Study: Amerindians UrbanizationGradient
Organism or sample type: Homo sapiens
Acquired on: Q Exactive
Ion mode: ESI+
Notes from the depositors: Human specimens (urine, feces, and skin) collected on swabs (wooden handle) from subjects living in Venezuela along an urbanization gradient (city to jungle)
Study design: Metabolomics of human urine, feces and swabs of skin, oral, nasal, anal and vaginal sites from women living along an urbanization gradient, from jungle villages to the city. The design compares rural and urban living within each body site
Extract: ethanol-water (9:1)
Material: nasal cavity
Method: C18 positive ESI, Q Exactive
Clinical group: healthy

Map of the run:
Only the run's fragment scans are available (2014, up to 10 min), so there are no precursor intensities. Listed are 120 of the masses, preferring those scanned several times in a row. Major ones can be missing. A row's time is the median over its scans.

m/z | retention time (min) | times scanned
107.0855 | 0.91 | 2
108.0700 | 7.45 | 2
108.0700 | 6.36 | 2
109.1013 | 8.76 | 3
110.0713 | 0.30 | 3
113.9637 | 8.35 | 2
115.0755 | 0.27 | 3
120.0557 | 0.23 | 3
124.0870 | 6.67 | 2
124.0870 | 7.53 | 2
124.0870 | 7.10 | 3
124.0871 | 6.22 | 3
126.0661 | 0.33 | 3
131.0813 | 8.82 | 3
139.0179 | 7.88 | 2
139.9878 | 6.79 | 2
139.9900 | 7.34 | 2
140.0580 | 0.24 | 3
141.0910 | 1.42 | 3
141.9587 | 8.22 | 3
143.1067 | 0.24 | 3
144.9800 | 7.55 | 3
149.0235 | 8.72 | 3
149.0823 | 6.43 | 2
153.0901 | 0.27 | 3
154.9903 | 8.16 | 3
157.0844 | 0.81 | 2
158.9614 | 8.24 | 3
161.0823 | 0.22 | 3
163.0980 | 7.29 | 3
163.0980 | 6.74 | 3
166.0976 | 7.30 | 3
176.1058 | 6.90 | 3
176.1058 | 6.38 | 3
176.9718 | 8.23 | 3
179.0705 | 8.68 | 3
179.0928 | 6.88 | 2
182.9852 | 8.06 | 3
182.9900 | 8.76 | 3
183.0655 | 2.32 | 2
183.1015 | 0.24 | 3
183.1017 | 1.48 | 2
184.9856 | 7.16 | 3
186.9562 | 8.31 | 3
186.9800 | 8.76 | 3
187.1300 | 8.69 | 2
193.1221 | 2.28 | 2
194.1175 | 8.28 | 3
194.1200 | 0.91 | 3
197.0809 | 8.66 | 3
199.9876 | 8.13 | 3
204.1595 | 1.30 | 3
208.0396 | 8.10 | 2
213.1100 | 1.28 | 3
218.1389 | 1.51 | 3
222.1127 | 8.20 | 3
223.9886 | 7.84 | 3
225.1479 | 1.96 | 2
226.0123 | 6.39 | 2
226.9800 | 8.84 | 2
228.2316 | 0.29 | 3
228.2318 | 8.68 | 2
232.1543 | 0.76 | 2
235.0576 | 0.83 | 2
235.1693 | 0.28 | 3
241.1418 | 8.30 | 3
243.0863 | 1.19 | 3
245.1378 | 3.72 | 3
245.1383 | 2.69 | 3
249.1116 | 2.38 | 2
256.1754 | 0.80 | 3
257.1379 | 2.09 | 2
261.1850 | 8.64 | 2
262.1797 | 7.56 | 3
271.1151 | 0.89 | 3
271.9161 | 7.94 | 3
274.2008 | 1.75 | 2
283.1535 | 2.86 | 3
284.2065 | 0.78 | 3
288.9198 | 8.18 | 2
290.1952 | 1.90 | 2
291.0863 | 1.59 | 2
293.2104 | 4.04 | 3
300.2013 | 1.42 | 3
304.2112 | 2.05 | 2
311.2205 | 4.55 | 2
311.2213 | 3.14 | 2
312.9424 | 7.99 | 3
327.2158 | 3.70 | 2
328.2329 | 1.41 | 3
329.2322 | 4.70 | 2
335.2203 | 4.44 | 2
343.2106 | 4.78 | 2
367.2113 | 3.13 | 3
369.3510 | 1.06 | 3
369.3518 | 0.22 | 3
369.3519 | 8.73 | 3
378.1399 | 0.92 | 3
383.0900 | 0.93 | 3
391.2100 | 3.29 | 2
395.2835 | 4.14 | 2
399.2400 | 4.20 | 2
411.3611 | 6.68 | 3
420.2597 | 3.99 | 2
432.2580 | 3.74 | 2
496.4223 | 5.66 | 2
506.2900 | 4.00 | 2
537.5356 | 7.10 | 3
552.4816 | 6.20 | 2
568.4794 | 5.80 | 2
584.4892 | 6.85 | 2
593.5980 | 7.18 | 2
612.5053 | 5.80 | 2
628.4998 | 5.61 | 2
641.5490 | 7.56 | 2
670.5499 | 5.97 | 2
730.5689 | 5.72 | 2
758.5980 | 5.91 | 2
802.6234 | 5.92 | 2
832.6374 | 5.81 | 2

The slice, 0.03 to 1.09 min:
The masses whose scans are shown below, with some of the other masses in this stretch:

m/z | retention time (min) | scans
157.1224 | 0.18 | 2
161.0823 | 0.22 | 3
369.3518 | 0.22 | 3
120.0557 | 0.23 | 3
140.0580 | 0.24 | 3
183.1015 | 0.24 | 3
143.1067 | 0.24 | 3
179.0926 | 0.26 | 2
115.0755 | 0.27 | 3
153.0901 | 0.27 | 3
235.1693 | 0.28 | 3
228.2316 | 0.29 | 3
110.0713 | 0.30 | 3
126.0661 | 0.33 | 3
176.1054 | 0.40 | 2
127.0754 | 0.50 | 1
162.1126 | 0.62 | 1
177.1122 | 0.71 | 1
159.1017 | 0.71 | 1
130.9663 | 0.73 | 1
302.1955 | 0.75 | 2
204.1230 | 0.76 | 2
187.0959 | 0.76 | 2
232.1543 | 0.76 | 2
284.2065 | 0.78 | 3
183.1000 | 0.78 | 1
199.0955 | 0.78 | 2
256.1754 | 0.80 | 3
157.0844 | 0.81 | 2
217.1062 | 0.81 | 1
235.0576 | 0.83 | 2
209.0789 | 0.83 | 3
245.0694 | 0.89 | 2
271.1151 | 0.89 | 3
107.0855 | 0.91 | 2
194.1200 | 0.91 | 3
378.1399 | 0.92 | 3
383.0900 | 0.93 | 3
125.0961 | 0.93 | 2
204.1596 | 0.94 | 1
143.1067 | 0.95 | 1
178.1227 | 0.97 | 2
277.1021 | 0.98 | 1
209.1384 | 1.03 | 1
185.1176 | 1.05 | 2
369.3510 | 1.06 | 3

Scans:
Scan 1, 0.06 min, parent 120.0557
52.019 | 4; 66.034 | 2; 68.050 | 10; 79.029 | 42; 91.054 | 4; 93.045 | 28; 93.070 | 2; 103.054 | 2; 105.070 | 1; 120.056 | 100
The ion is C6H6N3+. (p = 1.00).
Annotated peaks:
- m/z 120.056 C6H6N3+ precursor
- m/z 93.045 C5H5N2+ (loss of HCN)
- m/z 79.029 C4H3N2+ (loss of C2H3N)
- m/z 66.034 C4H4N+ (loss of C2H2N2)
- m/z 52.019 C3H2N+ (loss of C3H4N2)

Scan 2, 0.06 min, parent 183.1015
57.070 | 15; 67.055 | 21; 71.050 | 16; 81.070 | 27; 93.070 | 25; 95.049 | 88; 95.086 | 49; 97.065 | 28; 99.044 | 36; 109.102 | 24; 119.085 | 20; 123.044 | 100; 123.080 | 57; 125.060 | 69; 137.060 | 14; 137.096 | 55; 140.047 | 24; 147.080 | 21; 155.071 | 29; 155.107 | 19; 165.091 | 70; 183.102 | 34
The ion is C10H15O3+. (p = 1.00).
Annotated peaks:
- m/z 183.102 C10H15O3+ precursor
- m/z 165.091 C10H13O2+ (loss of H2O)
- m/z 155.107 C9H15O2+ (loss of CO)
- m/z 155.071 C8H11O3+ (loss of C2H4)
- m/z 147.080 C10H11O+ (loss of 2 H2O)
- m/z 140.047 C7H8O3+•
- m/z 137.096 C9H13O+ (loss of CH2O2)
- m/z 137.060 C8H9O2+ (loss of C2H6O)
- m/z 125.060 C7H9O2+ (loss of C3H6O)
- m/z 123.080 C8H11O+ (loss of C2H4O2)
- m/z 123.044 C7H7O2+ (loss of C3H8O)
- m/z 119.085 C9H11+ (loss of CH2O2 + H2O)
- m/z 109.102 C8H13+ (loss of C2H2O3)
- m/z 99.044 C5H7O2+ (loss of C5H8O)
- m/z 97.065 C6H9O+ (loss of C4H6O2)
- m/z 95.086 C7H11+ (loss of C3H4O3)
- m/z 95.049 C6H7O+ (loss of C4H8O2)
- m/z 93.070 C7H9+ (loss of C3H6O3)
- m/z 81.070 C6H9+ (loss of C4H6O3)
- m/z 71.050 C4H7O+ (loss of C6H8O2)
- m/z 67.055 C5H7+ (loss of C5H8O3)
- m/z 57.070 C4H9+ (loss of C6H6O3)

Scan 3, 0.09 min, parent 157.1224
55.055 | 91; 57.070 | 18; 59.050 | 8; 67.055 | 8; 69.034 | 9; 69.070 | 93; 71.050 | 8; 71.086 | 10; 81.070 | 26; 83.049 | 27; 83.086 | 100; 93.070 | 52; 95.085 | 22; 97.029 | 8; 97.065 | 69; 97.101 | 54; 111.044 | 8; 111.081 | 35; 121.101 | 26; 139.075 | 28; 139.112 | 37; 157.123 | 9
C9H17O2+; most likely C9H16O2 as [M+H]+. No structure assigned. (p = 0.97). Class: Lactones.
Chance of each structure for C9H16O2 [M+H]+:
- Hept-trans-2-en-1-yl acetate, CCCCC=CCOC(C)=O, p=0.07
- hex-2-en-1-yl propanoate, CCCC=CCOC(=O)CC, p=0.06
- Delta-nonalactone, CCCCC1CCCC(=O)O1, p=0.04
- Allyl hexanoate, C=CCOC(=O)CCCCC, p=0.03
- none of these, p=0.80
Annotated peaks:
- m/z 157.123 C9H17O2+ precursor
- m/z 139.112 C9H15O+ (loss of H2O)
- m/z 111.081 C7H11O+ (loss of C2H6O)
- m/z 97.101 C7H13+ (loss of C2H4O2)
- m/z 97.065 C6H9O+ (loss of C3H8O)
- m/z 95.085 C7H11+ (loss of C2H6O2)
- m/z 93.070 C7H9+
- m/z 83.086 C6H11+ (loss of C3H6O2)
- m/z 83.049 C5H7O+ (loss of C4H10O)
- m/z 81.070 C6H9+ (loss of C3H8O2)
- m/z 71.086 C5H11+ (loss of C4H6O2)
- m/z 71.050 C4H7O+ (loss of C5H10O)
- m/z 69.070 C5H9+ (loss of C4H8O2)
- m/z 69.034 C4H5O+ (loss of C5H12O)
- m/z 67.055 C5H7+ (loss of C4H10O2)
- m/z 59.050 C3H7O+ (loss of C6H10O)
- m/z 57.070 C4H9+ (loss of C5H8O2)
- m/z 55.055 C4H7+ (loss of C5H10O2)

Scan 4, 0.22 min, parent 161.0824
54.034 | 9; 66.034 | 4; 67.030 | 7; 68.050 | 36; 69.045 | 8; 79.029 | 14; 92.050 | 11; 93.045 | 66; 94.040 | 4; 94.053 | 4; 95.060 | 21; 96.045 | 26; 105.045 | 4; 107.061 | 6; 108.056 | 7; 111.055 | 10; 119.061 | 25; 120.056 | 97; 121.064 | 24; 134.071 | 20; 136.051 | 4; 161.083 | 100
The ion is C8H9N4+. (p = 1.00).
Annotated peaks:
- m/z 161.083 C8H9N4+ precursor
- m/z 134.071 C7H8N3+ (loss of HCN)
- m/z 121.064 C6H7N3+•
- m/z 120.056 C6H6N3+ (loss of C2H3N)
- m/z 119.061 C7H7N2+ (loss of CH2N2)
- m/z 108.056 C5H6N3+ (loss of C3H3N)
- m/z 107.061 C6H7N2+ (loss of C2H2N2)
- m/z 95.060 C5H7N2+ (loss of C3H2N2)
- m/z 93.045 C5H5N2+ (loss of C3H4N2)
- m/z 92.050 C6H6N+ (loss of C2H3N3)
- m/z 79.029 C4H3N2+ (loss of C4H6N2)
- m/z 69.045 C3H5N2+ (loss of C5H4N2)
- m/z 68.050 C4H6N+ (loss of C4H3N3)
- m/z 67.030 C3H3N2+ (loss of C5H6N2)
- m/z 66.034 C4H4N+ (loss of C4H5N3)
- m/z 54.034 C3H4N+ (loss of C5H5N3)

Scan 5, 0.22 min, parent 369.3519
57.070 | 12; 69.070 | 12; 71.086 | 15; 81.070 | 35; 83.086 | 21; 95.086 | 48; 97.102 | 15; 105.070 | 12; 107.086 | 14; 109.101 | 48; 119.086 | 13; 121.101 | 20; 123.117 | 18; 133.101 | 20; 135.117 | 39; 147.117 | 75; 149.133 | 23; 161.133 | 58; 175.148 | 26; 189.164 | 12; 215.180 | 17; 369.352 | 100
The ion is C27H45+. (p = 1.00). Class: Steroids and steroid derivatives.
Annotated peaks:
- m/z 369.352 C27H45+ precursor
- m/z 215.180 C16H23+ (loss of C11H22)
- m/z 189.164 C14H21+ (loss of C13H24)
- m/z 175.148 C13H19+ (loss of C14H26)
- m/z 161.133 C12H17+
- m/z 149.133 C11H17+
- m/z 147.117 C11H15+
- m/z 135.117 C10H15+
- m/z 133.101 C10H13+
- m/z 123.117 C9H15+
- m/z 119.086 C9H11+
- m/z 109.101 C8H13+
- m/z 107.086 C8H11+
- m/z 105.070 C8H9+
- m/z 97.102 C7H13+
- m/z 95.086 C7H11+
- m/z 83.086 C6H11+
- m/z 81.070 C6H9+
- m/z 71.086 C5H11+
- m/z 69.070 C5H9+
- m/z 57.070 C4H9+

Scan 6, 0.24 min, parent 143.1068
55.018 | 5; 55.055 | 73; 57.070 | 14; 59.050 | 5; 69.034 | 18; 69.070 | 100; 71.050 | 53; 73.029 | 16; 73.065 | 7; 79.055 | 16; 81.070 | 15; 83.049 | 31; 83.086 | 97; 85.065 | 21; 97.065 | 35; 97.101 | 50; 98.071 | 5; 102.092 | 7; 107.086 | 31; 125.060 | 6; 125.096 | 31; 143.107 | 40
C8H15O2+; most likely C8H14O2 as [M+H]+. No structure assigned. (p = 0.81).
Chance of each structure for C8H14O2 [M+H]+:
- CCCC1CCCC(=O)O1, p=0.10
- none of these, p=0.90
Annotated peaks:
- m/z 143.107 C8H15O2+ precursor
- m/z 107.086 C8H11+ (loss of 2 H2O)
- m/z 97.101 C7H13+ (loss of CH2O2)
- m/z 97.065 C6H9O+ (loss of C2H6O)
- m/z 85.065 C5H9O+ (loss of C3H6O)
- m/z 83.086 C6H11+ (loss of C2H4O2)
- m/z 83.049 C5H7O+ (loss of C3H8O)
- m/z 81.070 C6H9+ (loss of C2H6O2)
- m/z 79.055 C6H7+
- m/z 73.065 C4H9O+ (loss of C4H6O)
- m/z 73.029 C3H5O2+ (loss of C5H10)
- m/z 71.050 C4H7O+ (loss of C4H8O)
- m/z 69.070 C5H9+ (loss of C3H6O2)
- m/z 69.034 C4H5O+ (loss of C4H10O)
- m/z 59.050 C3H7O+ (loss of C5H8O)
- m/z 57.070 C4H9+ (loss of C4H6O2)
- m/z 55.055 C4H7+ (loss of C4H8O2)
- m/z 55.018 C3H3O+ (loss of C5H12O)

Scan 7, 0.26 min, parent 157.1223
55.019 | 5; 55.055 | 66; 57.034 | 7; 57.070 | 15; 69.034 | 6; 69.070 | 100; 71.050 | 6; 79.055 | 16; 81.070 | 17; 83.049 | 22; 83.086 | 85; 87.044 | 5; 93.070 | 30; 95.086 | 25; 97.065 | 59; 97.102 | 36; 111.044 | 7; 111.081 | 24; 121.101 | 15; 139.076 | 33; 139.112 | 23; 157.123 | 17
C9H17O2+; most likely C9H16O2 as [M+H]+. No structure assigned. (p = 0.97). Class: Lactones.
Chance of each structure for C9H16O2 [M+H]+:
- Hept-trans-2-en-1-yl acetate, CCCCC=CCOC(C)=O, p=0.07
- hex-2-en-1-yl propanoate, CCCC=CCOC(=O)CC, p=0.06
- Delta-nonalactone, CCCCC1CCCC(=O)O1, p=0.04
- Allyl hexanoate, C=CCOC(=O)CCCCC, p=0.03
- none of these, p=0.80
Annotated peaks:
- m/z 157.123 C9H17O2+ precursor
- m/z 139.112 C9H15O+ (loss of H2O)
- m/z 111.081 C7H11O+ (loss of C2H6O)
- m/z 97.102 C7H13+ (loss of C2H4O2)
- m/z 97.065 C6H9O+ (loss of C3H8O)
- m/z 95.086 C7H11+ (loss of C2H6O2)
- m/z 93.070 C7H9+
- m/z 87.044 C4H7O2+ (loss of C5H10)
- m/z 83.086 C6H11+ (loss of C3H6O2)
- m/z 83.049 C5H7O+ (loss of C4H10O)
- m/z 81.070 C6H9+ (loss of C3H8O2)
- m/z 79.055 C6H7+
- m/z 71.050 C4H7O+ (loss of C5H10O)
- m/z 69.070 C5H9+ (loss of C4H8O2)
- m/z 69.034 C4H5O+ (loss of C5H12O)
- m/z 57.070 C4H9+ (loss of C5H8O2)
- m/z 57.034 C3H5O+ (loss of C6H12O)
- m/z 55.055 C4H7+ (loss of C5H10O2)
- m/z 55.019 C3H3O+ (loss of C6H14O)

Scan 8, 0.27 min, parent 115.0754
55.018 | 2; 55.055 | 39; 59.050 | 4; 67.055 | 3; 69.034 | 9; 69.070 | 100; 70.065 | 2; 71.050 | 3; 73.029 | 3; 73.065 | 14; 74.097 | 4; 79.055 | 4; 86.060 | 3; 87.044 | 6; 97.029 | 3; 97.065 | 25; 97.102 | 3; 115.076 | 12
C6H11O2+; most likely C6H10O2 as [M+H]+. No structure assigned. (p = 0.99). Class: Lactones.
Annotated peaks:
- m/z 115.076 C6H11O2+ precursor
- m/z 97.065 C6H9O+ (loss of H2O)
- m/z 87.044 C4H7O2+ (loss of C2H4)
- m/z 73.065 C4H9O+ (loss of C2H2O)
- m/z 69.070 C5H9+ (loss of CH2O2)
- m/z 69.034 C4H5O+ (loss of C2H6O)
- m/z 55.055 C4H7+ (loss of C2H4O2)

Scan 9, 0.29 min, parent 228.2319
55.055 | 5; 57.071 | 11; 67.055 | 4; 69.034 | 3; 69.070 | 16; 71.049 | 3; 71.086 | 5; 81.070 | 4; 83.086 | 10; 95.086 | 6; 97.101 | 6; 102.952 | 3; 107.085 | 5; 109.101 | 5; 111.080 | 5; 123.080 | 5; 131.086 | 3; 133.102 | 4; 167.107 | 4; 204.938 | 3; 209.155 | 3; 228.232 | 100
The ion is C14H30NO+. (p = 0.95).
Annotated peaks:
- m/z 228.232 C14H30NO+ precursor
- m/z 111.080 C7H11O+
- m/z 109.101 C8H13+
- m/z 107.085 C8H11+
- m/z 97.101 C7H13+ (loss of C7H17NO)
- m/z 95.086 C7H11+
- m/z 83.086 C6H11+ (loss of C8H19NO)
- m/z 81.070 C6H9+
- m/z 71.086 C5H11+ (loss of C9H19NO)
- m/z 71.049 C4H7O+ (loss of C10H23N)
- m/z 69.070 C5H9+ (loss of C9H21NO)
- m/z 69.034 C4H5O+
- m/z 67.055 C5H7+
- m/z 57.071 C4H9+ (loss of C10H21NO)
- m/z 55.055 C4H7+ (loss of C10H23NO)

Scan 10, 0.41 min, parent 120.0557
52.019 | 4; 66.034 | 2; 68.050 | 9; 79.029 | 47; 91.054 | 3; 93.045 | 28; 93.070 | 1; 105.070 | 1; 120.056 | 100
The ion is C6H6N3+. (p = 1.00).
Annotated peaks:
- m/z 120.056 C6H6N3+ precursor
- m/z 93.045 C5H5N2+ (loss of HCN)
- m/z 79.029 C4H3N2+ (loss of C2H3N)
- m/z 66.034 C4H4N+ (loss of C2H2N2)
- m/z 52.019 C3H2N+ (loss of C3H4N2)

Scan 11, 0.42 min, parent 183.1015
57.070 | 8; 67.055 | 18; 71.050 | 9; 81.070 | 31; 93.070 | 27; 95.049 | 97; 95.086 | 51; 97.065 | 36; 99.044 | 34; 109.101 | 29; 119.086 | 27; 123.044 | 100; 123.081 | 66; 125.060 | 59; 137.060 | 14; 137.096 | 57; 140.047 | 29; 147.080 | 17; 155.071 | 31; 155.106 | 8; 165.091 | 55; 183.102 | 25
The ion is C10H15O3+. (p = 1.00).
Annotated peaks:
- m/z 183.102 C10H15O3+ precursor
- m/z 165.091 C10H13O2+ (loss of H2O)
- m/z 155.106 C9H15O2+ (loss of CO)
- m/z 155.071 C8H11O3+ (loss of C2H4)
- m/z 147.080 C10H11O+ (loss of 2 H2O)
- m/z 140.047 C7H8O3+•
- m/z 137.096 C9H13O+ (loss of CH2O2)
- m/z 137.060 C8H9O2+ (loss of C2H6O)
- m/z 125.060 C7H9O2+ (loss of C3H6O)
- m/z 123.081 C8H11O+ (loss of C2H4O2)
- m/z 123.044 C7H7O2+ (loss of C3H8O)
- m/z 119.086 C9H11+ (loss of CH2O2 + H2O)
- m/z 109.101 C8H13+ (loss of C2H2O3)
- m/z 99.044 C5H7O2+ (loss of C5H8O)
- m/z 97.065 C6H9O+ (loss of C4H6O2)
- m/z 95.086 C7H11+ (loss of C3H4O3)
- m/z 95.049 C6H7O+ (loss of C4H8O2)
- m/z 93.070 C7H9+ (loss of C3H6O3)
- m/z 81.070 C6H9+ (loss of C4H6O3)
- m/z 71.050 C4H7O+ (loss of C6H8O2)
- m/z 67.055 C5H7+ (loss of C5H8O3)
- m/z 57.070 C4H9+ (loss of C6H6O3)

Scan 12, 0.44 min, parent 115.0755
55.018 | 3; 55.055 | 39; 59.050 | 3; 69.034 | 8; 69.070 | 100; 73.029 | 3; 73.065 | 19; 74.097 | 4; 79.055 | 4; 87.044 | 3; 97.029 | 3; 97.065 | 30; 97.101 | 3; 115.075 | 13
Level 3: related to the [M+H]+ ion of Mevalolactone, CC1(O)CCOC(=O)C1, with -O (-15.9949 Da). Likely C6H10O2, observed as [M+H]+. Most simply one oxygen fewer (a deoxy form), position undetermined.
Annotated peaks:
- m/z 115.075 C6H11O2+ precursor
- m/z 97.065 C6H9O+ (loss of H2O)
- m/z 87.044 C4H7O2+ (loss of C2H4)
- m/z 79.055 C6H7+ (loss of 2 H2O)
- m/z 73.065 C4H9O+ (loss of C2H2O)
- m/z 69.070 C5H9+ (loss of CH2O2)
- m/z 69.034 C4H5O+ (loss of C2H6O)
- m/z 59.050 C3H7O+ (loss of C3H4O)
- m/z 55.055 C4H7+ (loss of C2H4O2)

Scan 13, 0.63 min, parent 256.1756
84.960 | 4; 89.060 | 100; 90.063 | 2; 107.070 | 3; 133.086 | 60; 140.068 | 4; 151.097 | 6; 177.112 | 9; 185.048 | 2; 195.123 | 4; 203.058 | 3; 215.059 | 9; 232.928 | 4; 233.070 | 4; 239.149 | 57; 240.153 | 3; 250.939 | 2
Likely pentaethylene glycol, OCCOCCOCCOCCOCCO (C10H22O6, [M+NH4]+). (p = 0.90). Class: Organooxygen compounds.
Chance of each structure for C10H22O6 [M+NH4]+:
- pentaethylene glycol, OCCOCCOCCOCCOCCO, p=0.90
- none of these, p=0.10
Annotated peaks:
- m/z 239.149 C10H23O6+ (loss of NH3)
- m/z 177.112 C8H17O4+ (*CCOCCOCCOCCO)
- m/z 151.097 C6H15O4+ (*OCCOCCOCCO)
- m/z 133.086 C6H13O3+ (*CCOCCOCCO)
- m/z 89.060 C4H9O2+ (*CCOCCO)

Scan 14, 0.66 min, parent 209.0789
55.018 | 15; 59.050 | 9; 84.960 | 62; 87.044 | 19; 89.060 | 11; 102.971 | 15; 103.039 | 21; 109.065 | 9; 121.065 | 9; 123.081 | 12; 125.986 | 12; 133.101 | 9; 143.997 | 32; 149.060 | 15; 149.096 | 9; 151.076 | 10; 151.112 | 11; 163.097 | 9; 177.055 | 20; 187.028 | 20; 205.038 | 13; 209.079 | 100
Best ion formula, uncertain: C9H14NaO4+. This ion alone may not settle the call.

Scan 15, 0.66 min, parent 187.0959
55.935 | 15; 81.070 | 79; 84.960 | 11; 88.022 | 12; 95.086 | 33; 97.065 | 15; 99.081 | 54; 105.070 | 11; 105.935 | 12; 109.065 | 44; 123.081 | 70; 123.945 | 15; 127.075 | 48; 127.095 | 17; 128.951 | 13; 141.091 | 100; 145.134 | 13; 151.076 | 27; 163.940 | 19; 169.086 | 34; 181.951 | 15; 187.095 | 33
C9H15O4+; most likely C9H14O4 as [M+H]+. No structure assigned. (p = 0.96).
Annotated peaks:
- m/z 187.095 C9H15O4+ precursor
- m/z 169.086 C9H13O3+ (loss of H2O)
- m/z 151.076 C9H11O2+ (loss of 2 H2O)
- m/z 141.091 C8H13O2+ (loss of CH2O2)
- m/z 127.075 C7H11O2+ (loss of C2H4O2)
- m/z 123.081 C8H11O+ (loss of CH2O2 + H2O)
- m/z 109.065 C7H9O+ (loss of C2H6O3)
- m/z 105.070 C8H9+
- m/z 99.081 C6H11O+ (loss of C3H4O3)
- m/z 97.065 C6H9O+ (loss of C3H6O3)
- m/z 95.086 C7H11+ (loss of C2H4O4)
- m/z 81.070 C6H9+ (loss of C3H6O4)

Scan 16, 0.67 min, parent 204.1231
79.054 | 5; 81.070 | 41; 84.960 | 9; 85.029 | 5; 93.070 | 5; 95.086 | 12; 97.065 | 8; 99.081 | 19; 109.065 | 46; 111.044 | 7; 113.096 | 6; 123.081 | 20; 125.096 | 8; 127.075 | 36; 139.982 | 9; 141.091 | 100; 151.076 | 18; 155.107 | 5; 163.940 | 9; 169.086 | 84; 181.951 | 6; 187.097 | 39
Appears at about the same time as scan 15, and together they fit one molecule, C9H14O4, as [M+H]+ there and [M+NH4]+ here. That would make the ion C9H18NO4+.
Annotated peaks:
- m/z 187.097 C9H15O4+ (loss of NH3)
- m/z 169.086 C9H13O3+ (loss of H2O + NH3)
- m/z 151.076 C9H11O2+ (loss of 2 H2O + NH3)
- m/z 141.091 C8H13O2+ (loss of CH5NO2)
- m/z 127.075 C7H11O2+ (loss of C2H7NO2)
- m/z 123.081 C8H11O+
- m/z 113.096 C7H13O+ (loss of C2H5NO3)
- m/z 111.044 C6H7O2+
- m/z 109.065 C7H9O+
- m/z 99.081 C6H11O+ (loss of C3H7NO3)
- m/z 97.065 C6H9O+ (loss of C3H9NO3)
- m/z 95.086 C7H11+ (loss of C2H7NO4)
- m/z 93.070 C7H9+
- m/z 85.029 C4H5O2+ (loss of C5H13NO2)
- m/z 81.070 C6H9+ (loss of C3H9NO4)
- m/z 79.054 C6H7+

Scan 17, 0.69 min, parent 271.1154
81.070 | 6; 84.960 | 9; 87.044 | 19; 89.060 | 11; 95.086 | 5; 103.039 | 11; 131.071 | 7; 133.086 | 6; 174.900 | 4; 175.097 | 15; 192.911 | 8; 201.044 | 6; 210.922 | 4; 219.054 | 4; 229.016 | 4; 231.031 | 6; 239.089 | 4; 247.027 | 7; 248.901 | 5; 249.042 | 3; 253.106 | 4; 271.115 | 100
C11H20NaO6+; most likely C11H20O6 as [M+Na]+. No structure assigned. This scan alone may not settle the call. (p = 0.84).
Annotated peaks:
- m/z 271.115 C11H20NaO6+ precursor
- m/z 253.106 C11H18NaO5+ (loss of H2O)
- m/z 239.089 C10H16NaO5+ (loss of CH4O)
- m/z 175.097 C8H15O4+ (loss of C3H5NaO2)
- m/z 133.086 C6H13O3+ (loss of C5H7NaO3)
- m/z 131.071 C6H11O3+ (loss of C5H9NaO3)
- m/z 103.039 C4H7O3+ (loss of C7H13NaO3)
- m/z 95.086 C7H11+ (loss of C4H9NaO6)
- m/z 89.060 C4H9O2+ (loss of C7H11NaO4)
- m/z 87.044 C4H7O2+ (loss of C7H13NaO4)
- m/z 81.070 C6H9+ (loss of C5H11NaO6)

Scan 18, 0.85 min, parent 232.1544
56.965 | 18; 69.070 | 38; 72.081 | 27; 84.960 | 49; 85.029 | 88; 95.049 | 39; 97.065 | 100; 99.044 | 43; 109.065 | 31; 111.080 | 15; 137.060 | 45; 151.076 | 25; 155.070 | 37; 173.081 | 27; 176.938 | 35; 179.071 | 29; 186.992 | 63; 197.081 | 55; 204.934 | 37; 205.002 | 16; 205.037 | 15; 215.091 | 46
The ion is C11H22NO4+. (p = 0.99).
Annotated peaks:
- m/z 173.081 C8H13O4+ (loss of C3H9N)
- m/z 155.070 C8H11O3+
- m/z 151.076 C9H11O2+
- m/z 137.060 C8H9O2+
- m/z 111.080 C7H11O+ (loss of C4H11NO3)
- m/z 109.065 C7H9O+
- m/z 99.044 C5H7O2+ (loss of C6H15NO2)
- m/z 97.065 C6H9O+ (loss of C5H13NO3)
- m/z 95.049 C6H7O+
- m/z 85.029 C4H5O2+ (loss of C7H17NO2)
- m/z 69.070 C5H9+ (loss of C6H13NO4)

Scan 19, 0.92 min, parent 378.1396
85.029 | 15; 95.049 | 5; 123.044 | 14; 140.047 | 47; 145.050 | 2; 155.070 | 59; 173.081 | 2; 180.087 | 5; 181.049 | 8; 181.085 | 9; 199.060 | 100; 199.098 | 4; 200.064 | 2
[M+NH4]+ of C15H20O10: Glucosyringic acid, COc1cc(C(=O)O)cc(OC)c1OC1OC(CO)C(O)C(O)C1O, or an isomer much like it. (p = 0.94). Class: Tannins.
Chance of each structure for C15H20O10 [M+NH4]+:
- Glucosyringic acid, COc1cc(C(=O)O)cc(OC)c1OC1OC(CO)C(O)C(O)C1O, p=0.40
- Benzoic acid + 1O, 2MeO, O-Hex, COc1cc(C(=O)OC2OC(CO)C(O)C(O)C2O)cc(OC)c1O, p=0.12
- none of these, p=0.48
Annotated peaks:
- m/z 199.098 C10H15O4+ (loss of C5H9NO6)
- m/z 199.060 C9H11O5+ (loss of C6H13NO5)
- m/z 181.085 C10H13O3+ (loss of C5H11NO7)
- m/z 181.049 C9H9O4+ (loss of C6H15NO6)
- m/z 180.087 C6H14NO5+ (loss of C9H10O5)
- m/z 155.070 C8H11O3+
- m/z 140.047 C7H8O3+•
- m/z 123.044 C7H7O2+
- m/z 95.049 C6H7O+
- m/z 85.029 C4H5O2+

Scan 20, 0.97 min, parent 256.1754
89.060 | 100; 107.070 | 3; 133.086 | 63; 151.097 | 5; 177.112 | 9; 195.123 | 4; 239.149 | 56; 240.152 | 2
Best structure, with high confidence: pentaethylene glycol, OCCOCCOCCOCCOCCO (C10H22O6, [M+NH4]+). (p = 0.91). Class: Organooxygen compounds.
Chance of each structure for C10H22O6 [M+NH4]+:
- pentaethylene glycol, OCCOCCOCCOCCOCCO, p=0.91
- none of these, p=0.09
Annotated peaks:
- m/z 239.149 C10H23O6+ (loss of NH3)
- m/z 177.112 C8H17O4+ (*CCOCCOCCOCCO)
- m/z 151.097 C6H15O4+ (*OCCOCCOCCO)
- m/z 133.086 C6H13O3+ (*CCOCCOCCO)
- m/z 89.060 C4H9O2+ (*CCOCCO)

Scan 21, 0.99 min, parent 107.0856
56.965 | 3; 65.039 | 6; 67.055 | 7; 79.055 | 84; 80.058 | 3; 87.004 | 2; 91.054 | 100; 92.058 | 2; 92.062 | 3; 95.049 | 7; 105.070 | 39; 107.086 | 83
The ion is C8H11+. (p = 1.00).
Annotated peaks:
- m/z 107.086 C8H11+ precursor
- m/z 91.054 C7H7+ (loss of CH4)
- m/z 79.055 C6H7+ (loss of C2H4)
- m/z 67.055 C5H7+ (loss of C3H4)
- m/z 65.039 C5H5+ (loss of C3H6)

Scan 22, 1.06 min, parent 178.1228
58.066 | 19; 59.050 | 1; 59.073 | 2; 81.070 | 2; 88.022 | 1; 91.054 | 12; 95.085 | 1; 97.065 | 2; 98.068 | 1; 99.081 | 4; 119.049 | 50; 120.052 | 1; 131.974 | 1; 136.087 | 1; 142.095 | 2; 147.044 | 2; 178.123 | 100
The ion is C11H16NO+. (p = 1.00).
Chance of each structure for C11H16NO [M]+:
- (3-formylphenyl)methyl-trimethylazanium, C[N+](C)(C)Cc1cccc(C=O)c1, p=0.30
- (2-formylphenyl)methyl-trimethylazanium, C[N+](C)(C)Cc1ccccc1C=O, p=0.27
- trimethyl(phenacyl)azanium, C[N+](C)(C)CC(=O)c1ccccc1, p=0.16
- (4-formylphenyl)methyl-trimethylazanium, C[N+](C)(C)Cc1ccc(C=O)cc1, p=0.04
- none of these, p=0.23
Annotated peaks:
- m/z 178.123 C11H16NO+ precursor
- m/z 119.049 C8H7O+ (loss of C3H9N)
- m/z 99.081 C6H11O+ (loss of C5H5N)
- m/z 91.054 C7H7+ (loss of C4H9NO)
- m/z 81.070 C6H9+ (loss of C5H7NO)
- m/z 58.066 C3H8N+ (loss of C8H8O)

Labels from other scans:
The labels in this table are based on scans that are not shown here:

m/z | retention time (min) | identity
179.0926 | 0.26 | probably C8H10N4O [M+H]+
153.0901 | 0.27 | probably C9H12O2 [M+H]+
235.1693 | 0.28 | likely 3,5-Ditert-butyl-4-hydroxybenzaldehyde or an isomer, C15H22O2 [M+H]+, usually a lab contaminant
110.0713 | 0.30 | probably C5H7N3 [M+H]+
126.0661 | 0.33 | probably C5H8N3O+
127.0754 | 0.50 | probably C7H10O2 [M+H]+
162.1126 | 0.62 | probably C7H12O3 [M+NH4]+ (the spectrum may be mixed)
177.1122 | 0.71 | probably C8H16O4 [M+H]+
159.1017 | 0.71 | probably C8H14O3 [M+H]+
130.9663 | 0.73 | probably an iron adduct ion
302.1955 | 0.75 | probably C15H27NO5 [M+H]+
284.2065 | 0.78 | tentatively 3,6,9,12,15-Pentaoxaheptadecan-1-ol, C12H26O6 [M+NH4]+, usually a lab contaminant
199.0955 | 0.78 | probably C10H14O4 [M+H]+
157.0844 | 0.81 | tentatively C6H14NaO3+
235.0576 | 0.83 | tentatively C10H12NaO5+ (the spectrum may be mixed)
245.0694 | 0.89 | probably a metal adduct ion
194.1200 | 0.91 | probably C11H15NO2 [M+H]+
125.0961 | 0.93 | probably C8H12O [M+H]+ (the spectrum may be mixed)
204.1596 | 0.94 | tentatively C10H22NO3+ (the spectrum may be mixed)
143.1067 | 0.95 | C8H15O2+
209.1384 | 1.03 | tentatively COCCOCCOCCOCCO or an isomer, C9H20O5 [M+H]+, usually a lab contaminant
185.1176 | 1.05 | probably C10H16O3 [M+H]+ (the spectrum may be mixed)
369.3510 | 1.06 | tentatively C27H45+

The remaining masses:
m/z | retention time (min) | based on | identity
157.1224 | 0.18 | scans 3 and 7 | probably C9H16O2 [M+H]+
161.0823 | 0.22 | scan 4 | C8H9N4+
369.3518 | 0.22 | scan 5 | C27H45+
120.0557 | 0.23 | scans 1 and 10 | C6H6N3+
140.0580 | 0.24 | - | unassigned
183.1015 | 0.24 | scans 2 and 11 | C10H15O3+
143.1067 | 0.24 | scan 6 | probably C8H14O2 [M+H]+
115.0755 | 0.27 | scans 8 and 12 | probably C6H10O2 [M+H]+
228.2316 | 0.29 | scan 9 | C14H30NO+
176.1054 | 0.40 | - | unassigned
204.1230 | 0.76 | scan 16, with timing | probably [M+NH4]+ of the molecule that gives 187.0959 (C9H14O4)
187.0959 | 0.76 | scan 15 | probably C9H14O4 [M+H]+
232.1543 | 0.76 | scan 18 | C11H22NO4+
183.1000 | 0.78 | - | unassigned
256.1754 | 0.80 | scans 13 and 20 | likely pentaethylene glycol, C10H22O6 [M+NH4]+, usually a lab contaminant
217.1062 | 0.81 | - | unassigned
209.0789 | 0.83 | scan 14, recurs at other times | tentatively C9H14NaO4+ (perhaps background, or a peak's tail)
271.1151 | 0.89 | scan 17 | probably C11H20O6 [M+Na]+
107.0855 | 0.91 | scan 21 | C8H11+
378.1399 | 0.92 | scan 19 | Glucosyringic acid or an isomer, C15H20O10 [M+NH4]+
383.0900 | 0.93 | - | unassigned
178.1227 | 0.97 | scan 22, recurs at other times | C11H16NO+ (perhaps background, or a peak's tail)
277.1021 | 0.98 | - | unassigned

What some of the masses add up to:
- At 0.76 min, 2 masses probably come from one molecule, C9H14O4: 187.0959 [M+H]+ and 204.1230 [M+NH4]+.